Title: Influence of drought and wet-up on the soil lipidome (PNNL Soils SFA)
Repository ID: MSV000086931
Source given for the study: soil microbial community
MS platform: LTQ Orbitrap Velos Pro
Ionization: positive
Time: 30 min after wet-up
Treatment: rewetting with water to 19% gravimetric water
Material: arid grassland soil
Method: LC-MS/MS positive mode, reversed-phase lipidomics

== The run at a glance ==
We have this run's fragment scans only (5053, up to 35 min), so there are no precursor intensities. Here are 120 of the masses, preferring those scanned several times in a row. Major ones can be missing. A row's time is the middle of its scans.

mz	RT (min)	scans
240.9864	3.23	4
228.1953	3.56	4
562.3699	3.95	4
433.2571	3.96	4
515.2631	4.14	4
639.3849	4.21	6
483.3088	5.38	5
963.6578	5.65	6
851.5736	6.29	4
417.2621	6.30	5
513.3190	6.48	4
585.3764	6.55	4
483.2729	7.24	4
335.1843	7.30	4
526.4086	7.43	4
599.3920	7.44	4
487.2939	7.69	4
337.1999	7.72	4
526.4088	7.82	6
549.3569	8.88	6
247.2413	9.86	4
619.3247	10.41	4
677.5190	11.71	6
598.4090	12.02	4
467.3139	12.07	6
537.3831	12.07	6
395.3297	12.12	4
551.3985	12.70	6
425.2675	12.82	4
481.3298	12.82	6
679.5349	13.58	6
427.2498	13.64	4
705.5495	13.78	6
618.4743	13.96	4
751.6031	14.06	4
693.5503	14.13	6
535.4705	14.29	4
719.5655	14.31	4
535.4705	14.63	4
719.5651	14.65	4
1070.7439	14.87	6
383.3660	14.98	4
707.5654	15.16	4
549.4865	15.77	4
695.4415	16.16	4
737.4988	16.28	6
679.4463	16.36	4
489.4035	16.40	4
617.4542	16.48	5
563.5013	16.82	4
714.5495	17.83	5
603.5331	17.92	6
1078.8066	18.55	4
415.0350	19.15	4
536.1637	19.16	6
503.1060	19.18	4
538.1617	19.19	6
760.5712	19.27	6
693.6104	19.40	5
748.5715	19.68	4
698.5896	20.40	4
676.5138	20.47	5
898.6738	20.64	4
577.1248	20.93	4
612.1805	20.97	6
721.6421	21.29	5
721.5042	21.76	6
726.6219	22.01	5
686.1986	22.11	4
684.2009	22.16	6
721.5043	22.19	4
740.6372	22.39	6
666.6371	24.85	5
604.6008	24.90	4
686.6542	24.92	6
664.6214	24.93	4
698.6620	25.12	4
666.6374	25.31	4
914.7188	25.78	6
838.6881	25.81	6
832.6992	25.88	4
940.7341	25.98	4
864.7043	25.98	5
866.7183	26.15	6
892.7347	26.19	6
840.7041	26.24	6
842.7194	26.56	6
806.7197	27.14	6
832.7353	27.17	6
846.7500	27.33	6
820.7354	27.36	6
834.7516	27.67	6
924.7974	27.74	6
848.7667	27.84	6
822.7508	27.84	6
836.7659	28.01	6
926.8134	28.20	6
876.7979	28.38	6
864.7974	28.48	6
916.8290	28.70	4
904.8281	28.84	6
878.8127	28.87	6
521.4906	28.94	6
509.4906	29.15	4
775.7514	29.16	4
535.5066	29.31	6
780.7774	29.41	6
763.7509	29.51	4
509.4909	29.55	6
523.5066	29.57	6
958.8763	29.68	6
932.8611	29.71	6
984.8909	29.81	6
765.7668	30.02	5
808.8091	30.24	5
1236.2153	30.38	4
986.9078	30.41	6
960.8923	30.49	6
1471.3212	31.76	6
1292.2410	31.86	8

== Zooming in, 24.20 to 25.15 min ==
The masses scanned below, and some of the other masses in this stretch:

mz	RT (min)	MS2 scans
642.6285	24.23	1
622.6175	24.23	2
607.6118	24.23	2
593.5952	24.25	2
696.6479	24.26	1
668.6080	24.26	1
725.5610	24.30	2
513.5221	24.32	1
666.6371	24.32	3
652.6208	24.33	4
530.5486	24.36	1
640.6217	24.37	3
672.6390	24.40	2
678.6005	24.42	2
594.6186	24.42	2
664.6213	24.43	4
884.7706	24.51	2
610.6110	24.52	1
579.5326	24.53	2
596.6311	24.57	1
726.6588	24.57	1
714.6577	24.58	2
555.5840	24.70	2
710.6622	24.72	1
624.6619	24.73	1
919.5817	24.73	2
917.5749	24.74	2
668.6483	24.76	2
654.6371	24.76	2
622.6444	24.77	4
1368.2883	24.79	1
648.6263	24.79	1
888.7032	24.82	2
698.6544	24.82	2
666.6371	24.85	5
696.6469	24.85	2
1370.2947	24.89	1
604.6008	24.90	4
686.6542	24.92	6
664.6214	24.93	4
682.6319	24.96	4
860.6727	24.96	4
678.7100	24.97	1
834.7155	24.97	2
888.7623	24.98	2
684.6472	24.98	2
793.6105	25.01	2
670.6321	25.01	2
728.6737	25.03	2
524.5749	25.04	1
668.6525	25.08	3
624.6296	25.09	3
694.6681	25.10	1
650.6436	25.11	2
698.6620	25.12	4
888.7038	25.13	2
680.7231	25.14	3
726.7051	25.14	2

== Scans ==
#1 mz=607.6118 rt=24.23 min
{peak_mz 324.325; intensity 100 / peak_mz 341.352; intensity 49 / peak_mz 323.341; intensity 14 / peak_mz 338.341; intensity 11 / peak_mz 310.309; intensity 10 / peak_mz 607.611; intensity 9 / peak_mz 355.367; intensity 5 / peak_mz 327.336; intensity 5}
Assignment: Ion C39H79N2O2+, likely [M+H]+ of C39H78N2O2; structure open. Class: Fatty Acyls.
Peak formulas, by exact mass:
310.309 C20H40NO+
323.341 C21H43N2+
324.325 C21H42NO+
327.336 C20H43N2O+
338.341 C22H44NO+
341.352 C21H45N2O+
355.367 C22H47N2O+
607.611 C39H79N2O2+ precursor
Chance of each structure for C39H78N2O2 [M+H]+:
0.13 N-[3-(octadecanoylamino)propyl]octadecanamide, CCCCCCCCCCCCCCCCCC(=O)NCCCNC(=O)CCCCCCCCCCCCCCCCC
0.87 none of these

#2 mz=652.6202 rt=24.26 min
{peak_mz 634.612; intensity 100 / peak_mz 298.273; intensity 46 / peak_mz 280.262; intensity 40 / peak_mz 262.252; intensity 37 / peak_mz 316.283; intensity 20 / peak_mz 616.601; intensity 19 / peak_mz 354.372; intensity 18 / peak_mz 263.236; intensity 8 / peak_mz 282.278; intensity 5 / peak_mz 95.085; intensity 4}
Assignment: Ion formula C41H82NO4+; adduct and structure open. Class: Sphingolipids.
Peak formulas, by exact mass:
95.085 C7H11+
262.252 C18H32N+
263.236 C18H31O+
280.262 C18H34NO+
282.278 C18H36NO+
298.273 C18H36NO2+
316.283 C18H38NO3+
354.372 C23H48NO+
616.601 C41H78NO2+ (2 H2O lost)
634.612 C41H80NO3+ (H2O lost)

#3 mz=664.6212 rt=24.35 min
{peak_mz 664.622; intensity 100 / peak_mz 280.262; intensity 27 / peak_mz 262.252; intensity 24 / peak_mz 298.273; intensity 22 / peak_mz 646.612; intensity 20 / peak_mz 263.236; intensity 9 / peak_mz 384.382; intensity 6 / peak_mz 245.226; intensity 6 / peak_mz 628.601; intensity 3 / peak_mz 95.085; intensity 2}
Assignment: Ion formula C42H82NO4+; adduct and structure open. Class: Fatty Acyls.
Peak formulas, by exact mass:
95.085 C7H11+
245.226 C18H29+
262.252 C18H32N+
263.236 C18H31O+
280.262 C18H34NO+
298.273 C18H36NO2+
384.382 C24H50NO2+
628.601 C42H78NO2+ (2 H2O lost)
646.612 C42H80NO3+ (H2O lost)
664.622 C42H82NO4+ precursor

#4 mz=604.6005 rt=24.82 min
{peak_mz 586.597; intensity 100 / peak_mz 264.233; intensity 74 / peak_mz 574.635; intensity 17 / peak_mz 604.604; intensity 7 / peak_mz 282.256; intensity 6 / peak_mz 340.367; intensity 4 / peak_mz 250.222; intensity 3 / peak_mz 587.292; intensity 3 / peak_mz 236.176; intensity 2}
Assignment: Ion formula C40H78NO2+; adduct and structure open. A better scan would help confirm this.

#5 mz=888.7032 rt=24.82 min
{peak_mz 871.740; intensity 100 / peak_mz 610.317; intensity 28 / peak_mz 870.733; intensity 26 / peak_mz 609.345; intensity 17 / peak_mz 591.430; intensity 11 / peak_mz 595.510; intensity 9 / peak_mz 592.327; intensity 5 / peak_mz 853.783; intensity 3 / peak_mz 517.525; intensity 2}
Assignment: Ion formula probably C57H94NO6+. Much of the strong signal is not assigned to this ion.

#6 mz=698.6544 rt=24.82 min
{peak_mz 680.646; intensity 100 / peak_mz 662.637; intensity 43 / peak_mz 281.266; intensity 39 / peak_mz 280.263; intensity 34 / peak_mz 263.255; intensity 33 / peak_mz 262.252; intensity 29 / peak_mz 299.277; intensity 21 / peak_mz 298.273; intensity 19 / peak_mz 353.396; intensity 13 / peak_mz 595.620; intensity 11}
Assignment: Ion formula probably C43H86NO5+. What was isolated is the M+2 isotope of that ion.

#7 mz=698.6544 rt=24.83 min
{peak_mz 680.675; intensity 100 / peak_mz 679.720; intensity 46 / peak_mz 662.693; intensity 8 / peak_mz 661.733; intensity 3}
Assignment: Ion formula probably C43H86NO5+. What was isolated is the M+2 isotope of that ion.

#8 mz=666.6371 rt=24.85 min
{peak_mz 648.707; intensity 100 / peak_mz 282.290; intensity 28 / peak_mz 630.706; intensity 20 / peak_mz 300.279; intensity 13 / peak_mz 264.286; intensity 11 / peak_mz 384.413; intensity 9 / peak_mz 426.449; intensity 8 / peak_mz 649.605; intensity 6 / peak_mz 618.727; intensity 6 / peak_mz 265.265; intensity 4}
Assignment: Ion formula probably C42H84NO4+. A better scan would help confirm this. Much of the strong signal is not assigned to this ion.

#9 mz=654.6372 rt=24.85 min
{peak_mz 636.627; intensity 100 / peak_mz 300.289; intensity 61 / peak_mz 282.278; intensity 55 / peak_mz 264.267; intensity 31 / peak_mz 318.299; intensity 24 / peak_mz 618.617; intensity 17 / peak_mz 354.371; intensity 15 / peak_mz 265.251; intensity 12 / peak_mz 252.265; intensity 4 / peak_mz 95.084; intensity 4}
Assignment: Probably Cer 41:0;O3, C41H83NO4, as [M+H]+.
Peak formulas, by exact mass:
264.267 C18H34N+
265.251 C18H33O+
282.278 C18H36NO+
300.289 C18H38NO2+
318.299 C18H40NO3+
354.371 C23H48NO+
618.617 C41H80NO2+ (2 H2O lost)
636.627 C41H82NO3+ (H2O lost)

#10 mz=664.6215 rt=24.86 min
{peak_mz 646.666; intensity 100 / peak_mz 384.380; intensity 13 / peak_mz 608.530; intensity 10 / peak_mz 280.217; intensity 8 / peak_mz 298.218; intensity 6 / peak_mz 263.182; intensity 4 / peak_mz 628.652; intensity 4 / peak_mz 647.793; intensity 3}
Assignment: Ion formula C42H82NO4+; adduct and structure open. A better scan would help confirm this.

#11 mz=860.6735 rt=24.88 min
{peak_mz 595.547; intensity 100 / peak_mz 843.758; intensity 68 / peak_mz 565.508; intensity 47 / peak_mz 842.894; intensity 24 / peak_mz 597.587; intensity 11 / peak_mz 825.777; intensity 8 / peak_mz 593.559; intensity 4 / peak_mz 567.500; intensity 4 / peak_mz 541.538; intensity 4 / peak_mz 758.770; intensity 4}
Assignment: Ion formula probably C55H90NO6+. A better scan would help confirm this.

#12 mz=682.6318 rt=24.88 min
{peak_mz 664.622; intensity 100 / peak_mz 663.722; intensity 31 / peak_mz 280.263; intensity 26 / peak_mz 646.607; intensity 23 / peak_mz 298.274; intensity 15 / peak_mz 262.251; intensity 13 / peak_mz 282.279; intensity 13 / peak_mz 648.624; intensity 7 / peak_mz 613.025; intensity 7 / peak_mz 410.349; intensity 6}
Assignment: Ion formula probably C42H84NO5+. This ion alone may not settle the call.
Peak formulas, by exact mass:
262.251 C18H32N+
280.263 C18H34NO+
282.279 C18H36NO+
298.274 C18H36NO2+
664.622 C42H82NO4+ (H2O lost)

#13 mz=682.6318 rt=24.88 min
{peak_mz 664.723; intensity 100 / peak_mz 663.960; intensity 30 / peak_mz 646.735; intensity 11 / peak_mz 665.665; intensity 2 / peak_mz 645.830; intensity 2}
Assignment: Ion formula probably C42H84NO5+.

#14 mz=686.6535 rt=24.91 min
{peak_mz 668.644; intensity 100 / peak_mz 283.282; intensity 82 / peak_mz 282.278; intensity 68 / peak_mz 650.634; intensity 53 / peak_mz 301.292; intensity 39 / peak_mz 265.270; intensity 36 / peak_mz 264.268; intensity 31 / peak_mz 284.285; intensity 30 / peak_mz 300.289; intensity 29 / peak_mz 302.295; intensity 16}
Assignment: Ion formula C42H86NO5+; adduct and structure open. What was isolated is the M+2 isotope of that ion.

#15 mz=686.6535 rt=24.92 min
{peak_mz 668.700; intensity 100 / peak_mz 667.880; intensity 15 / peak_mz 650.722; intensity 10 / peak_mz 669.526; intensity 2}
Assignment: Ion formula C42H86NO5+; adduct and structure open. What was isolated is the M+2 isotope of that ion.

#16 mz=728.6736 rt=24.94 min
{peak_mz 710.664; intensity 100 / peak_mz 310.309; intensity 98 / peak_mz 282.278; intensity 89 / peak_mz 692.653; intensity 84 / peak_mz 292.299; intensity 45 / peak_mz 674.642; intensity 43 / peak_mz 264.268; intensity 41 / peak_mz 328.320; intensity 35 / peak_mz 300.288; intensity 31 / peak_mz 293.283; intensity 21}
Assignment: Tentatively the lipid Cer 44:0;O5 (C44H89NO6, [M+H]+).
Peak formulas, by exact mass:
264.268 C18H34N+
282.278 C18H36NO+
292.299 C20H38N+
293.283 C20H37O+
300.288 C18H38NO2+
310.309 C20H40NO+
328.320 C20H42NO2+
674.642 C44H84NO3+ (3 H2O lost)
692.653 C44H86NO4+ (2 H2O lost)
710.664 C44H88NO5+ (H2O lost)

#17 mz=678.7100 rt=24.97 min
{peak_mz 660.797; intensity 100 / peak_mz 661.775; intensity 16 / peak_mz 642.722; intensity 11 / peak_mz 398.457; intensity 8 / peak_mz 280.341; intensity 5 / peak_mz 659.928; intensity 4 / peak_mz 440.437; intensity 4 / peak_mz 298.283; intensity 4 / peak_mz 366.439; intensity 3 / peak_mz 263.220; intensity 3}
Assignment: Likely inorganic or metal-containing ion. A better scan would help confirm this.

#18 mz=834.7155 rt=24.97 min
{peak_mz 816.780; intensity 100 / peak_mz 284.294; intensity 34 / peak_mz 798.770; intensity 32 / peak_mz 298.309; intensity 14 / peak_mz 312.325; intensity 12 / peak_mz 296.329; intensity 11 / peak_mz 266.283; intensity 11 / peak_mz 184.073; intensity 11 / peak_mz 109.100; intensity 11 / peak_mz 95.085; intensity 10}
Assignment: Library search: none. No formula scored well. Fragments with one fitting formula: 109.100 C8H13+, 95.085 C7H11+.

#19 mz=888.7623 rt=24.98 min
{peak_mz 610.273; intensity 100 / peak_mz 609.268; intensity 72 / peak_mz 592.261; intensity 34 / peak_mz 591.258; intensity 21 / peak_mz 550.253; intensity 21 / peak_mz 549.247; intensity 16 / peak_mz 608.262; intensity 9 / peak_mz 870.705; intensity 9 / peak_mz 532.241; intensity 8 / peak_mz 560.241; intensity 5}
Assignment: Ion formula probably C55H102NO7+. Much of the strong signal is not assigned to this ion.

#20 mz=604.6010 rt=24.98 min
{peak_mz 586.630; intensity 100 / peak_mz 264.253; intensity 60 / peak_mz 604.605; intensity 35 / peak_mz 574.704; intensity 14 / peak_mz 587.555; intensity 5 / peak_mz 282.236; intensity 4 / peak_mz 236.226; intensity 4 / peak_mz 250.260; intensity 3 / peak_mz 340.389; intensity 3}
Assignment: Ion formula C40H78NO2+; adduct and structure open. A better scan would help confirm this. Much of the strong signal is not assigned to this ion.

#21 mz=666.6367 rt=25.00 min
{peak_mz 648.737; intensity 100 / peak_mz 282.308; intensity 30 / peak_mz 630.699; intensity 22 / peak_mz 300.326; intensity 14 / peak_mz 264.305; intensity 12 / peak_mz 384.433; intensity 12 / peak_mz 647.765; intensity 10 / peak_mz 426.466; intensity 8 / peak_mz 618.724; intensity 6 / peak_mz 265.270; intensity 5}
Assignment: Ion formula probably C42H84NO4+. Much of the strong signal is not assigned to this ion.

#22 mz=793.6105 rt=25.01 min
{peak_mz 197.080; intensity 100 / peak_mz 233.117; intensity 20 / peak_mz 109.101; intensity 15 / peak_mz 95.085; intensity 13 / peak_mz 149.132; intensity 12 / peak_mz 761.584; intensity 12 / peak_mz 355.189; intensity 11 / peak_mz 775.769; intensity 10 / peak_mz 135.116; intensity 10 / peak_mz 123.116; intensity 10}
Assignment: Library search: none. No formula scored well. Mass differences fit CH4O to 761.584. Fragments with one fitting formula: 149.132 C11H17+, 135.116 C10H15+, 123.116 C9H15+, 109.101 C8H13+, 95.085 C7H11+.

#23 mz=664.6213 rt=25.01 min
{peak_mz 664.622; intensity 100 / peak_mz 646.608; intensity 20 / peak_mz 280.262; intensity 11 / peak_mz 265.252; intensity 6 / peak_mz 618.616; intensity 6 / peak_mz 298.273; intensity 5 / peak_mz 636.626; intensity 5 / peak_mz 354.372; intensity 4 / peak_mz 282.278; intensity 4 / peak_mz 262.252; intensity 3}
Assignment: Ion formula C42H82NO4+; adduct and structure open.
Peak formulas, by exact mass:
262.252 C18H32N+
265.252 C18H33O+
280.262 C18H34NO+
282.278 C18H36NO+
298.273 C18H36NO2+
354.372 C23H48NO+
618.616 C41H80NO2+ (CH2O2 lost)
636.626 C41H82NO3+ (CO lost)
664.622 C42H82NO4+ precursor

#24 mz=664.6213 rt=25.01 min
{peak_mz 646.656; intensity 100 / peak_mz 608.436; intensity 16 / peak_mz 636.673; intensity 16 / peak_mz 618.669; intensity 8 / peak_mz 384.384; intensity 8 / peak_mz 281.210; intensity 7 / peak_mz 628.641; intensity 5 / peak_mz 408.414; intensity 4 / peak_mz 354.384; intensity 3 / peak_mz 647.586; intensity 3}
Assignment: Ion formula C42H82NO4+; adduct and structure open. A better scan would help confirm this. Much of the strong signal is not assigned to this ion.

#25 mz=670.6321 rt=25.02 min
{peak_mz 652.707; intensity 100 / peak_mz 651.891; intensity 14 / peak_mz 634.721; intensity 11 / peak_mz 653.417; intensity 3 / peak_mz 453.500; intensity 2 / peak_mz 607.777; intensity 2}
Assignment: Ion formula C41H84NO5+; adduct and structure open. A better scan would help confirm this. Much of the strong signal is not assigned to this ion.

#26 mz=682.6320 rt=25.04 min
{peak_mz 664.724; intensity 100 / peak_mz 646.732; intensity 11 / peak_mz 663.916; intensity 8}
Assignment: Ion formula probably C42H84NO5+. Much of the strong signal is not assigned to this ion.

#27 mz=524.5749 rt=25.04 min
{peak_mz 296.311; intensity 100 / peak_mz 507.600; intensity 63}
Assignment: Ion formula probably C35H74NO+. A better scan would help confirm this.

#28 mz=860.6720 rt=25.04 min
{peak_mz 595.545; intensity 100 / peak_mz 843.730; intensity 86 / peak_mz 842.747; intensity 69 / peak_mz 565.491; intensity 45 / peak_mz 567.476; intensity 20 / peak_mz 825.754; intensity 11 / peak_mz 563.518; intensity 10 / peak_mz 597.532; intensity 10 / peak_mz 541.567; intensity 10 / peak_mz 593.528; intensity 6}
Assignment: Ion formula probably C55H90NO6+.

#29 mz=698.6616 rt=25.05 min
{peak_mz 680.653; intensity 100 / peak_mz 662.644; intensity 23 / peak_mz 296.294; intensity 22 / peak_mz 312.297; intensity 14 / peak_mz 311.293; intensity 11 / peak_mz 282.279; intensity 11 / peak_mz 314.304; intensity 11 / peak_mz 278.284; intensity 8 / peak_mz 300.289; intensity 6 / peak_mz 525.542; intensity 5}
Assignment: Tentatively the lipid Cer 43:0;O4 (C43H87NO5, [M+H]+).
Peak formulas, by exact mass:
278.284 C19H36N+
282.279 C18H36NO+
296.294 C19H38NO+
300.289 C18H38NO2+
311.293 C20H39O2+
314.304 C19H40NO2+
662.644 C43H84NO3+ (2 H2O lost)
680.653 C43H86NO4+ (H2O lost)

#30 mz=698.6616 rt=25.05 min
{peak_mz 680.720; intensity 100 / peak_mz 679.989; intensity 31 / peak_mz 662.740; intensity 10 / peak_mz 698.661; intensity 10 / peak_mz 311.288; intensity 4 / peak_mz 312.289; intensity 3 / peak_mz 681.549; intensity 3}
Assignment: Ion formula C43H88NO5+; adduct and structure open. A better scan would help confirm this. Much of the strong signal is not assigned to this ion.

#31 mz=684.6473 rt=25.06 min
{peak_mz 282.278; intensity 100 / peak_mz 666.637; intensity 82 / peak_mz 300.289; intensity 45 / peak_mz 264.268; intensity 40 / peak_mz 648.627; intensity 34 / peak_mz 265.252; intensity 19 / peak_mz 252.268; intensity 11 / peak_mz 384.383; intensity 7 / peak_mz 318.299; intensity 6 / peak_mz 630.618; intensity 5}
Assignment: Tentatively the lipid Cer 42:0;O4 (C42H85NO5, [M+H]+).
Peak formulas, by exact mass:
252.268 C17H34N+
264.268 C18H34N+
265.252 C18H33O+
282.278 C18H36NO+
300.289 C18H38NO2+
318.299 C18H40NO3+
384.383 C24H50NO2+
630.618 C42H80NO2+ (3 H2O lost)
648.627 C42H82NO3+ (2 H2O lost)
666.637 C42H84NO4+ (H2O lost)

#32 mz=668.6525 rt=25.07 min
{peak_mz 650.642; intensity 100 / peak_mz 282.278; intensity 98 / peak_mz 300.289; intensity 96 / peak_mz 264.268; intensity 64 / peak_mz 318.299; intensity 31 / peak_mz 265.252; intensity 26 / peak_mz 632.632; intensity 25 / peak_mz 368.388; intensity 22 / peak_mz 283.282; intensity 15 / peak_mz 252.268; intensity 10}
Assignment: Probably Cer 42:0;O3, C42H85NO4, as [M+H]+.
Peak formulas, by exact mass:
252.268 C17H34N+
264.268 C18H34N+
265.252 C18H33O+
282.278 C18H36NO+
300.289 C18H38NO2+
318.299 C18H40NO3+
368.388 C24H50NO+
632.632 C42H82NO2+ (2 H2O lost)
650.642 C42H84NO3+ (H2O lost)

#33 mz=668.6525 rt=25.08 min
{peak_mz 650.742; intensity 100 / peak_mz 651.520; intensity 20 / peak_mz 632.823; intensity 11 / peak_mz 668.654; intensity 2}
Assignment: Ion formula C42H86NO4+; adduct and structure open. A better scan would help confirm this. Much of the strong signal is not assigned to this ion.

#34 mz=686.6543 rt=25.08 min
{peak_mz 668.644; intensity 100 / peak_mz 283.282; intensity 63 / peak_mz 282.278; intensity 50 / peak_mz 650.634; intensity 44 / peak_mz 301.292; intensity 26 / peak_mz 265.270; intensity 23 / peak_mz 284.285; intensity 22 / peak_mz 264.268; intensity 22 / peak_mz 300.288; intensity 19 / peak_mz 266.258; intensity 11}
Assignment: Ion formula probably C42H86NO5+. What was isolated is the M+2 isotope of that ion.

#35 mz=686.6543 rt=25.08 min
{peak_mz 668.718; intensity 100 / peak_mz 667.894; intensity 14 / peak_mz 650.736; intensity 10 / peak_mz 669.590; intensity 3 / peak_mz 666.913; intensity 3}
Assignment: Ion formula C42H86NO5+; adduct and structure open. What was isolated is the M+2 isotope of that ion.

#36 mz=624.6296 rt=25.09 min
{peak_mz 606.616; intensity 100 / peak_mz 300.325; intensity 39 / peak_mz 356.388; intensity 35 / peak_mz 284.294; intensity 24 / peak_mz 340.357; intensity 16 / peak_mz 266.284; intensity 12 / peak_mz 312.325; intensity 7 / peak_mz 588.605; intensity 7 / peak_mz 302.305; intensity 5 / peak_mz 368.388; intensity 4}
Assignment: Likely inorganic or metal-containing ion. A better scan would help confirm this.

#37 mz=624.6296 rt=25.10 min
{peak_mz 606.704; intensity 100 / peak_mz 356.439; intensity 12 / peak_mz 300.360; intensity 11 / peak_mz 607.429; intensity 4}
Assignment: Likely inorganic or metal-containing ion.

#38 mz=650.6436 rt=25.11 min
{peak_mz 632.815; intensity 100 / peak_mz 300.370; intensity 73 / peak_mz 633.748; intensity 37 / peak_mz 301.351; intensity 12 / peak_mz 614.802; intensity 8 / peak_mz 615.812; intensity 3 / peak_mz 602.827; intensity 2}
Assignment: Comes out with scan 32, and the two masses fit one molecule, C42H85NO4, as [M+H]+ there and [M+H-H2O]+ here. Going by this scan only: Likely inorganic or metal-containing ion.

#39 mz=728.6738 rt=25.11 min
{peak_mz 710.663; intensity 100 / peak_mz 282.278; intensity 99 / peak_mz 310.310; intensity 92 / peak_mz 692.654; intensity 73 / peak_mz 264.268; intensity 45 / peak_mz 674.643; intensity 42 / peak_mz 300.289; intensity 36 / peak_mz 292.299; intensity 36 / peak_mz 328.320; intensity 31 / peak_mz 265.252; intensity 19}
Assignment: Tentatively the lipid Cer 44:0;O5 (C44H89NO6, [M+H]+).
Peak formulas, by exact mass:
264.268 C18H34N+
265.252 C18H33O+
282.278 C18H36NO+
292.299 C20H38N+
300.289 C18H38NO2+
310.310 C20H40NO+
328.320 C20H42NO2+
674.643 C44H84NO3+ (3 H2O lost)
692.654 C44H86NO4+ (2 H2O lost)
710.663 C44H88NO5+ (H2O lost)

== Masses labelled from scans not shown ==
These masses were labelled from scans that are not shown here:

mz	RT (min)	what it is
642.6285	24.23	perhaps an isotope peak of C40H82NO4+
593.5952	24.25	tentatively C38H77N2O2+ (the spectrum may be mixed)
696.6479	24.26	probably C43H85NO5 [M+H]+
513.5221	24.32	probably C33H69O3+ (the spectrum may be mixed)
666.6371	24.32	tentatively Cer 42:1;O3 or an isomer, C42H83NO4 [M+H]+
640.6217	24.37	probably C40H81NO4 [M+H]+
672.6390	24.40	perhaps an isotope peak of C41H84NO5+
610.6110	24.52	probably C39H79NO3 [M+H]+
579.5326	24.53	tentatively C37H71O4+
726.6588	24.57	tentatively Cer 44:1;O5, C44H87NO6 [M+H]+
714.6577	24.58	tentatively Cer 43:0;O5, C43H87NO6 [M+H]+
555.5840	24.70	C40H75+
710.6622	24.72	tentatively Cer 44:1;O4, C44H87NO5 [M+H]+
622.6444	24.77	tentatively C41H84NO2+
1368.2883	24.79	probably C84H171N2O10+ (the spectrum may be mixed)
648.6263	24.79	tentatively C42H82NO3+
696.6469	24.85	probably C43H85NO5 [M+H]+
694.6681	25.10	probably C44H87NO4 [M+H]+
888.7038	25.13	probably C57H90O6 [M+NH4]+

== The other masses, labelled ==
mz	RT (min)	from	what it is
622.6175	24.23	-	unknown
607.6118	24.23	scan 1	probably C39H78N2O2 [M+H]+
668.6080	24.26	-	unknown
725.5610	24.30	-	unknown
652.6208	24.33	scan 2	C41H82NO4+
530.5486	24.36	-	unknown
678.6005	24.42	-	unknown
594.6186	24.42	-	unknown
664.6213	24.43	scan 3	C42H82NO4+
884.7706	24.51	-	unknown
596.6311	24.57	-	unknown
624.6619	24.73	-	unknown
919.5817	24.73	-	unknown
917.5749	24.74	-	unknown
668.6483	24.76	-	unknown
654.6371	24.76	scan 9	likely Cer 41:0;O3, C41H83NO4 [M+H]+
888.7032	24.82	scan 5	tentatively C57H94NO6+ (the spectrum may be mixed)
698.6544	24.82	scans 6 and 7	perhaps an isotope peak of C43H86NO5+
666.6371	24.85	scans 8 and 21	tentatively C42H84NO4+ (the spectrum may be mixed)
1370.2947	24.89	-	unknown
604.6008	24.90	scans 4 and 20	probably C40H78NO2+
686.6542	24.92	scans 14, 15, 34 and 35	perhaps an isotope peak of C42H86NO5+
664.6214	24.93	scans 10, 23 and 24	probably C42H82NO4+
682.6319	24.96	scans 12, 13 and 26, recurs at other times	tentatively C42H84NO5+ (perhaps background, or a peak's tail)
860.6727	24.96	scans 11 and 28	tentatively C55H90NO6+
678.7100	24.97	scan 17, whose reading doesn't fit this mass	unknown
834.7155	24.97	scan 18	unknown
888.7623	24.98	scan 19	tentatively C55H102NO7+ (the spectrum may be mixed)
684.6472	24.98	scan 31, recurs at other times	tentatively Cer 42:0;O4, C42H85NO5 [M+H]+ (perhaps background, or a peak's tail)
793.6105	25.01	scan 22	unknown
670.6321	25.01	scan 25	probably C41H84NO5+ (the spectrum may be mixed)
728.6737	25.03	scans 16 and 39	tentatively Cer 44:0;O5, C44H89NO6 [M+H]+
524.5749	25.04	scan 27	tentatively C35H74NO+
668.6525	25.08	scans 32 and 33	likely Cer 42:0;O3, C42H85NO4 [M+H]+
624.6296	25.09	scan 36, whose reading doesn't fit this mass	unknown
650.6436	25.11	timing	probably [M+H-H2O]+ of the molecule that gives 668.6525 (likely Cer 42:0;O3)
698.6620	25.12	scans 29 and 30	tentatively Cer 43:0;O4, C43H87NO5 [M+H]+
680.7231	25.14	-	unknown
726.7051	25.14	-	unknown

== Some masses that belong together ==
- At 25.08 min, 2 masses probably come from one molecule, likely Cer 42:0;O3 (C42H85NO4): 668.6525 [M+H]+ and 650.6436 [M+H-H2O]+.